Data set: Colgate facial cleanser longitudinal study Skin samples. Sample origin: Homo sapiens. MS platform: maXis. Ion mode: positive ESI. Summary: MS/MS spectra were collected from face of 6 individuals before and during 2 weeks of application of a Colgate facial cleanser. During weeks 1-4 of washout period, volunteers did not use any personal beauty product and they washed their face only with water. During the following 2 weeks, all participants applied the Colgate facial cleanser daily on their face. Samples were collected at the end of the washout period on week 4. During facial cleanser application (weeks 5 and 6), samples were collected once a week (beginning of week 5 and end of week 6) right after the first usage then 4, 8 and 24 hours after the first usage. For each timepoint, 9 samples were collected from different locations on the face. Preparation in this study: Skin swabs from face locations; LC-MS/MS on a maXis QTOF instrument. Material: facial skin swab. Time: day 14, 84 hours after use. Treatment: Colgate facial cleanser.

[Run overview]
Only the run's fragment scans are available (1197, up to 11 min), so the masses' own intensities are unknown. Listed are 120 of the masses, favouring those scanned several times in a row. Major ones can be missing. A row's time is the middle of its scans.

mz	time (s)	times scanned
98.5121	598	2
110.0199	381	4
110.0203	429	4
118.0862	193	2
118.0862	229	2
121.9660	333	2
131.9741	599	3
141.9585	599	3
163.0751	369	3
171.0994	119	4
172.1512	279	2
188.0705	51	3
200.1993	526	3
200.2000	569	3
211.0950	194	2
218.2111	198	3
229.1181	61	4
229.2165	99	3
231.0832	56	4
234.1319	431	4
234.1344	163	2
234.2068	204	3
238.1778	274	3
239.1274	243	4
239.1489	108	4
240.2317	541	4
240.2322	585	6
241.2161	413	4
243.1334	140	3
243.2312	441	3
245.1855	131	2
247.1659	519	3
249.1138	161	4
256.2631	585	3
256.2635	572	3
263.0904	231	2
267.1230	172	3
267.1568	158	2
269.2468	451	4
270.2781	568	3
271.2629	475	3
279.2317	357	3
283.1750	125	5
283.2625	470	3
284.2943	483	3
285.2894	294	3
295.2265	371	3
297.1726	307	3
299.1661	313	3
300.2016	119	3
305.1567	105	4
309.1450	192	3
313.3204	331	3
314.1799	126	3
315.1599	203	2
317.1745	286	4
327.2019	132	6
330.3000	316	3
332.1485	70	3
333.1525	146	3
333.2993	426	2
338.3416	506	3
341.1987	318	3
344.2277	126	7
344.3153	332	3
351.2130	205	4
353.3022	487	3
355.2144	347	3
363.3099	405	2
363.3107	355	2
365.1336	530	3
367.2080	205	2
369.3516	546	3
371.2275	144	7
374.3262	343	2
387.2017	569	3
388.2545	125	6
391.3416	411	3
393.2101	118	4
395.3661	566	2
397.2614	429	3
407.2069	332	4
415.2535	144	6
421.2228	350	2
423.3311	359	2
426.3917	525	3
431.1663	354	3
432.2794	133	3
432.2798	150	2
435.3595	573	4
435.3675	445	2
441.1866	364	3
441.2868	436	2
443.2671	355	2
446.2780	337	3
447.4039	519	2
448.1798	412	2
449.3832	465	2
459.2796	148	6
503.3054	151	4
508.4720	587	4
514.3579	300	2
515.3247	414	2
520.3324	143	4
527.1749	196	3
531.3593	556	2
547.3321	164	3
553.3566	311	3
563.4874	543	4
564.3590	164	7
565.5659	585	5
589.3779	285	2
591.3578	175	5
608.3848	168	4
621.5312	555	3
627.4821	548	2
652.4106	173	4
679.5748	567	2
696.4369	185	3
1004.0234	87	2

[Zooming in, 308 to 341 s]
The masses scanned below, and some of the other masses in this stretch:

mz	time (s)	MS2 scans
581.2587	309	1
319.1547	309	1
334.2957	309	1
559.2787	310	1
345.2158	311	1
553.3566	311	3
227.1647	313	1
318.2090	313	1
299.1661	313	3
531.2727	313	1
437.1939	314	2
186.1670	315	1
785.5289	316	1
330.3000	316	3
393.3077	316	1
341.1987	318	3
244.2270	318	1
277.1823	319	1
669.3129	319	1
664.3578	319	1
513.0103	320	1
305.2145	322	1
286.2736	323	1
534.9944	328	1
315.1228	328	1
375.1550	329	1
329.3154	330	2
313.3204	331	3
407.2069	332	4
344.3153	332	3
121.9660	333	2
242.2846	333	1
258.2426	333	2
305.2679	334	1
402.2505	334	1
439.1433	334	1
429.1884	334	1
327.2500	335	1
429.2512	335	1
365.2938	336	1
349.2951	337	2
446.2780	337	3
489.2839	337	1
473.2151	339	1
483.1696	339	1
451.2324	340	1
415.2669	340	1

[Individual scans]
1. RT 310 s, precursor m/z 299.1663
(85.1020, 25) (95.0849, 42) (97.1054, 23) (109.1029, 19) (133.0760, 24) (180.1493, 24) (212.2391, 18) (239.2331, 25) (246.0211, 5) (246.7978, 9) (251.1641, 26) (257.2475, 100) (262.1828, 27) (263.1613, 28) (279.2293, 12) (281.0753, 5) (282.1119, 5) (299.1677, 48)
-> Best ion formula, uncertain: C19H23O3+. A better scan would help confirm this.

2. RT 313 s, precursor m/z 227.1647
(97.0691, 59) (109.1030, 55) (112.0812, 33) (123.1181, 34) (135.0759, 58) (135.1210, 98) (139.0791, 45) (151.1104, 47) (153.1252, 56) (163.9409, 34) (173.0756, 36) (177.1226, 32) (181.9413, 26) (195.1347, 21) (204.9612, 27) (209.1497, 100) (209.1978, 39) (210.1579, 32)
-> The ion is C13H23O3+. A better scan would help confirm this. Much of the strong signal is not assigned to this ion.

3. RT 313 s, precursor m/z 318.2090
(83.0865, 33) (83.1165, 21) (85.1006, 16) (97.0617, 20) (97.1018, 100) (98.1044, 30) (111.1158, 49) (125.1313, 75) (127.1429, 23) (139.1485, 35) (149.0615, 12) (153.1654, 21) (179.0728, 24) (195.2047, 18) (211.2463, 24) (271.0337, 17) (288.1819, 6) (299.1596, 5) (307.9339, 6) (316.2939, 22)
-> Best ion formula, uncertain: C16H32NO3S+. (p = 0.81).
Fragment ions: 83.0865 C6H11+; 85.1006 C6H13+; 97.1018 C7H13+; 111.1158 C8H15+; 125.1313 C9H17+; 139.1485 C10H19+; 179.0728 C7H15O3S+

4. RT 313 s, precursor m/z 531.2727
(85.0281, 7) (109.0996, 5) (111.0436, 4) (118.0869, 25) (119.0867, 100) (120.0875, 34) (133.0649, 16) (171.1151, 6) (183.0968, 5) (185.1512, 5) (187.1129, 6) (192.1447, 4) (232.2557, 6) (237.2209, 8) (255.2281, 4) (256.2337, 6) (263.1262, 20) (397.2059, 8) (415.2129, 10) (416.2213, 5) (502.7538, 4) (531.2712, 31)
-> Small ions: 119.0867 C9H11+, 118.0869 C5H12NO2+, 85.0281 C4H5O2+.

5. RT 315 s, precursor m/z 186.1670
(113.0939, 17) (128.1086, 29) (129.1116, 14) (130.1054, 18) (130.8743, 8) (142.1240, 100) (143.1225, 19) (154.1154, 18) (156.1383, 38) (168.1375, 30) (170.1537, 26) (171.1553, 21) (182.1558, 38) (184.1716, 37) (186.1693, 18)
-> Losses from the precursor: C4H8 to 130.1054.

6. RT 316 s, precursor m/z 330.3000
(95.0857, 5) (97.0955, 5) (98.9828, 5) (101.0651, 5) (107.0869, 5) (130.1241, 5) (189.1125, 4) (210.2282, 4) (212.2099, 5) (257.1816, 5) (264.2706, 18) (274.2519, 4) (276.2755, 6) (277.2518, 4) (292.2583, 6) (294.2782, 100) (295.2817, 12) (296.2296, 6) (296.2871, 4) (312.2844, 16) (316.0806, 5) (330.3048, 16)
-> The ion is C19H40NO3+. A better scan would help confirm this. (p = 0.94).
Fragment ions: 95.0857 C7H11+; 107.0869 C8H11+; 130.1241 C7H16NO+; 264.2706 C18H34N+; 294.2782 C19H36NO+ (2 H2O lost)

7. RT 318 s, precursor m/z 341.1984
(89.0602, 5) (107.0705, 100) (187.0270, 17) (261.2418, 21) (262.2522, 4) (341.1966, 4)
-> [M+H]+ of C15H32O6S; a weak lead is 2-(2-undecoxyethoxy)ethyl hydrogen sulfate, CCCCCCCCCCCOCCOCCOS(=O)(=O)O or something close to it. (p = 0.59). Likely class: Organic sulfuric acids and derivatives.
Fragment ions: 89.0602 C4H9O2+; 107.0705 C4H11O3+; 187.0270 C4H11O6S+; 261.2418 C15H33O3+ (SO3 lost); 341.1966 C15H33O6S+ precursor

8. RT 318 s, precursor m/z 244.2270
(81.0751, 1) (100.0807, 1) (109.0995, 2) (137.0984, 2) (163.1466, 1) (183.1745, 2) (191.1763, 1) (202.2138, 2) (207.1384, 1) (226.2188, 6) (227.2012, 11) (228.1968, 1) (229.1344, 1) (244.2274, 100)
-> The ion is C14H30NO2+. A better scan would help confirm this.

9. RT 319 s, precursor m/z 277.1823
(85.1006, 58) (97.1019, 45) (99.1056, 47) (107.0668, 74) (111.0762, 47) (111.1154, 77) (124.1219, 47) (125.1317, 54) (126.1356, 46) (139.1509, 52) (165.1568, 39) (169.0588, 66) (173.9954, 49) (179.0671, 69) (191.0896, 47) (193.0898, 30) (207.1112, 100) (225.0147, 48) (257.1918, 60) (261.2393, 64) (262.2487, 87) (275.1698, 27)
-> Best ion formula, uncertain: C14H29O3S+. A better scan would help confirm this. Much of the strong signal is not assigned to this ion.

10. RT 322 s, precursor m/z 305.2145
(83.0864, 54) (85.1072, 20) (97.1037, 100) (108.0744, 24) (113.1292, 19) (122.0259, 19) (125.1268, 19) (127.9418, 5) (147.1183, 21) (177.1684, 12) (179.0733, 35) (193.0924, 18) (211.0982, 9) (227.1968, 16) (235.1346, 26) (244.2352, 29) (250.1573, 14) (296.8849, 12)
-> Best ion formula, uncertain: C16H33O3S+. A better scan would help confirm this. Much of the strong signal is not assigned to this ion.

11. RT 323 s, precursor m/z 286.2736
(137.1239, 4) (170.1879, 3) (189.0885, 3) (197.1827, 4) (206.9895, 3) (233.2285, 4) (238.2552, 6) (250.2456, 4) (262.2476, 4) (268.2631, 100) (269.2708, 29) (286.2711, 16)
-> The ion is C17H36NO2+. A better scan would help confirm this. (p = 0.97).
Fragment ions: 238.2552 C16H32N+ (CH4O2 lost); 268.2631 C17H34NO+ (H2O lost); 286.2711 C17H36NO2+ precursor

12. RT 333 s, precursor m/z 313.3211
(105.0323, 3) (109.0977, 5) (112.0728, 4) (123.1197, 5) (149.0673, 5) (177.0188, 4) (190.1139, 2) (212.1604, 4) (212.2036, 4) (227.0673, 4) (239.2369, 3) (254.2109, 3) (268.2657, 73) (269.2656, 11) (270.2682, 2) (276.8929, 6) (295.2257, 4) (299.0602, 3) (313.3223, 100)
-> Ion C19H41N2O+, likely [M+H]+ of C19H40N2O; structure open. A better scan would help confirm this. (p = 0.82).
Structure candidates for C19H40N2O [M+H]+, most likely first: N-[3-(dimethylamino)propyl]tetradecanamide, CCCCCCCCCCCCCC(=O)NCCCN(C)C (11%); something else (89%)
Fragment ions: 239.2369 C16H31O+ (C3H10N2 lost); 268.2657 C17H34NO+ (C2H7N lost); 313.3223 C19H41N2O+ precursor

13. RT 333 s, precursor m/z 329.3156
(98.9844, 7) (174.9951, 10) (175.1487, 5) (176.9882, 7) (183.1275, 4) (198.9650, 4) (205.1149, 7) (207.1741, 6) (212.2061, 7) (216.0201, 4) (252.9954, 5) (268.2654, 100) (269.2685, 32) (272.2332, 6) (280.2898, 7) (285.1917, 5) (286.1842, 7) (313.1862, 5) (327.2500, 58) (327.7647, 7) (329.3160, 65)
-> Ion C19H41N2O2+, likely [M+H]+ of C19H40N2O2; structure open. A better scan would help confirm this. (p = 0.89).
Structure candidates for C19H40N2O2 [M+H]+, most likely first: N,N-dimethyl-3-(tetradecanoylamino)propan-1-amine oxide, CCCCCCCCCCCCCC(=O)NCCC[N+](C)(C)[O-] (42%); something else (58%)
Fragment ions: 175.1487 C13H19+; 268.2654 C17H34NO+ (C2H7NO lost); 329.3160 C19H41N2O2+ precursor

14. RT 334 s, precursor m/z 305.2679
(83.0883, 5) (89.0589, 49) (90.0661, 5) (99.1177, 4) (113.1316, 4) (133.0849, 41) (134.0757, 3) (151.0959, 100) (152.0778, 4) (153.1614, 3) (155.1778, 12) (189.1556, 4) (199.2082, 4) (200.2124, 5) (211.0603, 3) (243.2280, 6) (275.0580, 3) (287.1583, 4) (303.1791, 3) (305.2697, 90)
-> Ion C17H37O4+, likely [M+H]+ of C17H36O4; structure open. (p = 0.97). Likely class: Organooxygen compounds.
Structure candidates for C17H36O4 [M+H]+, most likely first: 2-[2-(2-undecoxyethoxy)ethoxy]ethanol, CCCCCCCCCCCOCCOCCOCCO (59%); something else (41%)
Fragment ions: 99.1177 C7H15+; 151.0959 C6H15O4+; 305.2697 C17H37O4+ precursor

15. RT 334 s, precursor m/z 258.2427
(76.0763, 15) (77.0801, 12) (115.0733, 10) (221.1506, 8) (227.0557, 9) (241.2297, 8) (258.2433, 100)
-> Best ion formula, uncertain: C15H32NO2+.

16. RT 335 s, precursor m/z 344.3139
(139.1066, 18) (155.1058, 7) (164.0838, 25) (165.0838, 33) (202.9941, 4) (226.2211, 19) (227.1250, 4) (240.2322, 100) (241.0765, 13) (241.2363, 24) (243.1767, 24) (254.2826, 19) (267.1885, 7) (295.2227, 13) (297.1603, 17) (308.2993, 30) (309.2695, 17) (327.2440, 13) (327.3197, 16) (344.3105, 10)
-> Best ion formula, uncertain: C20H42NO3+.

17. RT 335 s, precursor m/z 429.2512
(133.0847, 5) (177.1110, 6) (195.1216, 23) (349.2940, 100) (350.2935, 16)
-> [M+H]+ of C19H40O8S; a weak lead is CCCCCCCCCCCOCCOCCOCCOCCOS(=O)(=O)O or something close to it. (p = 0.54). Likely class: Organic sulfuric acids and derivatives.
Fragment ions: 177.1110 C8H17O4+; 349.2940 C19H41O5+ (SO3 lost)

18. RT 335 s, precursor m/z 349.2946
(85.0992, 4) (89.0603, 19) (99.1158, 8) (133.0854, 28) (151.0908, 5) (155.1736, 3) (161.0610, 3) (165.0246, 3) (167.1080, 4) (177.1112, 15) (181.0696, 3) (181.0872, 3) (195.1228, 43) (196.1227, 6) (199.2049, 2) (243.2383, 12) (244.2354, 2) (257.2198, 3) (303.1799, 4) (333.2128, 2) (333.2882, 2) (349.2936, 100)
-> Ion C19H41O5+, likely [M+H]+ of C19H40O5; structure open. (p = 0.91). Likely class: Organooxygen compounds.
Structure candidates for C19H40O5 [M+H]+, most likely first: 2-[2-[2-(2-undecoxyethoxy)ethoxy]ethoxy]ethanol, CCCCCCCCCCCOCCOCCOCCOCCO (7%); 2-[2-[2-(2-undecan-2-yloxyethoxy)ethoxy]ethoxy]ethanol, CCCCCCCCCC(C)OCCOCCOCCOCCO (6%); something else (87%)
Fragment ions: 99.1158 C7H15+; 167.1080 C10H15O2+; 195.1228 C8H19O5+; 199.2049 C13H27O+; 349.2936 C19H41O5+ precursor

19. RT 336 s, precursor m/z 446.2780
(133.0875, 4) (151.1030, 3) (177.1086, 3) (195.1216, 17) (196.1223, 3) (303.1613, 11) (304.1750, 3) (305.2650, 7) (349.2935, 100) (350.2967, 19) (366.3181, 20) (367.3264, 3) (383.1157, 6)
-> Comes out with scan 17, and the two masses fit one molecule, C19H40O8S, as [M+H]+ there and [M+NH4]+ here. So this ion is probably C19H44NO8S+.
Fragment ions: 349.2935 C19H41O5+ (H3NO3S lost)

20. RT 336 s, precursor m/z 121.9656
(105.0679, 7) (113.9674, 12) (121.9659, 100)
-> Likely iron adduct ion: FeC2H5NNa+. A better scan would help confirm this. (p = 0.86)

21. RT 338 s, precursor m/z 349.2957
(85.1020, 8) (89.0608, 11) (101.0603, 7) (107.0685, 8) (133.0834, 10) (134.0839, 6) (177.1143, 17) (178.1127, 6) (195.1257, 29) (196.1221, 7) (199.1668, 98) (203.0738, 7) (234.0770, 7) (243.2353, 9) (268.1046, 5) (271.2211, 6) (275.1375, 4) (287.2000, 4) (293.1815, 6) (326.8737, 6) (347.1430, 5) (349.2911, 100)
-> Small ions: 89.0608 C4H9O2+, 85.1020 C6H13+.

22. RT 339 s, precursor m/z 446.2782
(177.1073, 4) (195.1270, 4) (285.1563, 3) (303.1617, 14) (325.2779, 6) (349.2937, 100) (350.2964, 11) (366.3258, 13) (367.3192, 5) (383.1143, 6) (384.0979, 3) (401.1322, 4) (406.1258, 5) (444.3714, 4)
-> Elutes with scan 17, and the two masses fit one molecule, C19H40O8S, as [M+H]+ there and [M+NH4]+ here. So this ion is probably C19H44NO8S+.
Fragment ions: 349.2937 C19H41O5+ (H3NO3S lost)

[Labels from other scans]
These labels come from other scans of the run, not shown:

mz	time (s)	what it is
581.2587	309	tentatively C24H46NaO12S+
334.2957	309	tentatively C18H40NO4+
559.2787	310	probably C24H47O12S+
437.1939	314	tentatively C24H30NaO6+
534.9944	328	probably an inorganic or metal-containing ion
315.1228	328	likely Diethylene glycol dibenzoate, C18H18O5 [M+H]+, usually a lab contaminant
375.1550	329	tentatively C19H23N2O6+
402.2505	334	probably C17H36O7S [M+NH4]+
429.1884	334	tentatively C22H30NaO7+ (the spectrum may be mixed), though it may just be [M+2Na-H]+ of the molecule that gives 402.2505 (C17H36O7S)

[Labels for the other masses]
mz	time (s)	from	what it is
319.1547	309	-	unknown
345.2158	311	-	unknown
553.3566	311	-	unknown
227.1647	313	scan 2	probably C13H23O3+ (the spectrum may be mixed)
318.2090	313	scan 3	tentatively C16H32NO3S+
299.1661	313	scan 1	tentatively C19H23O3+
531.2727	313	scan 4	unknown
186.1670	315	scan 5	unknown
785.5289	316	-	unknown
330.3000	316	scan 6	probably C19H40NO3+
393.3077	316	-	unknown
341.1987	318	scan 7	tentatively 2-(2-undecoxyethoxy)ethyl hydrogen sulfate or an isomer, C15H32O6S [M+H]+, usually a lab contaminant
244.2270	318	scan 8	probably C14H30NO2+
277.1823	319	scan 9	tentatively C14H29O3S+ (the spectrum may be mixed)
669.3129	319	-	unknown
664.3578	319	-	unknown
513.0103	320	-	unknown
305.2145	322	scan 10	tentatively C16H33O3S+ (the spectrum may be mixed)
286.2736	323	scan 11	probably C17H36NO2+
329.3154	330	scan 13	probably C19H40N2O2 [M+H]+
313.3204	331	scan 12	probably C19H40N2O [M+H]+
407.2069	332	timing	probably [M+Na]+ of the molecule that gives 402.2505 (C17H36O7S)
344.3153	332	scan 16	tentatively C20H42NO3+
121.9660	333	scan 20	probably an iron adduct ion
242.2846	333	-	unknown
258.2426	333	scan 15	tentatively C15H32NO2+
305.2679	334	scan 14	probably C17H36O4 [M+H]+
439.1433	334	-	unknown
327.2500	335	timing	probably [M+Na]+ of the molecule that gives 305.2679 (C17H36O4)
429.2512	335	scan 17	tentatively CCCCCCCCCCCOCCOCCOCCOCCOS(=O)(=O)O or an isomer, C19H40O8S [M+H]+, usually a lab contaminant
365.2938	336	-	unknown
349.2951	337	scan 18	probably C19H40O5 [M+H]+
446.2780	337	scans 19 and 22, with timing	probably [M+NH4]+ of the molecule that gives 429.2512 (tentatively CCCCCCCCCCCOCCOCCOCCOCCOS(=O)(=O)O or an isomer), usually a lab contaminant
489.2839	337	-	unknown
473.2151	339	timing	probably [M+2Na-H]+ of the molecule that gives 429.2512 (tentatively CCCCCCCCCCCOCCOCCOCCOCCOS(=O)(=O)O or an isomer), usually a lab contaminant
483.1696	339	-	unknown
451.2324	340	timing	probably [M+Na]+ of the molecule that gives 429.2512 (tentatively CCCCCCCCCCCOCCOCCOCCOCCOS(=O)(=O)O or an isomer), usually a lab contaminant
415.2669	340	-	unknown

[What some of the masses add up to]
- At 334 s, 2 masses probably come from one molecule, C17H36O4: 305.2679 [M+H]+ and 327.2500 [M+Na]+.
- At 334 s, 2 masses probably come from one molecule, C17H36O7S: 402.2505 [M+NH4]+ and 407.2069 [M+Na]+.
- At 335 s, 4 masses probably come from one molecule, tentatively CCCCCCCCCCCOCCOCCOCCOCCOS(=O)(=O)O or an isomer (C19H40O8S), usually a lab contaminant: 429.2512 [M+H]+, 451.2324 [M+Na]+, 446.2780 [M+NH4]+ and 473.2151 [M+2Na-H]+.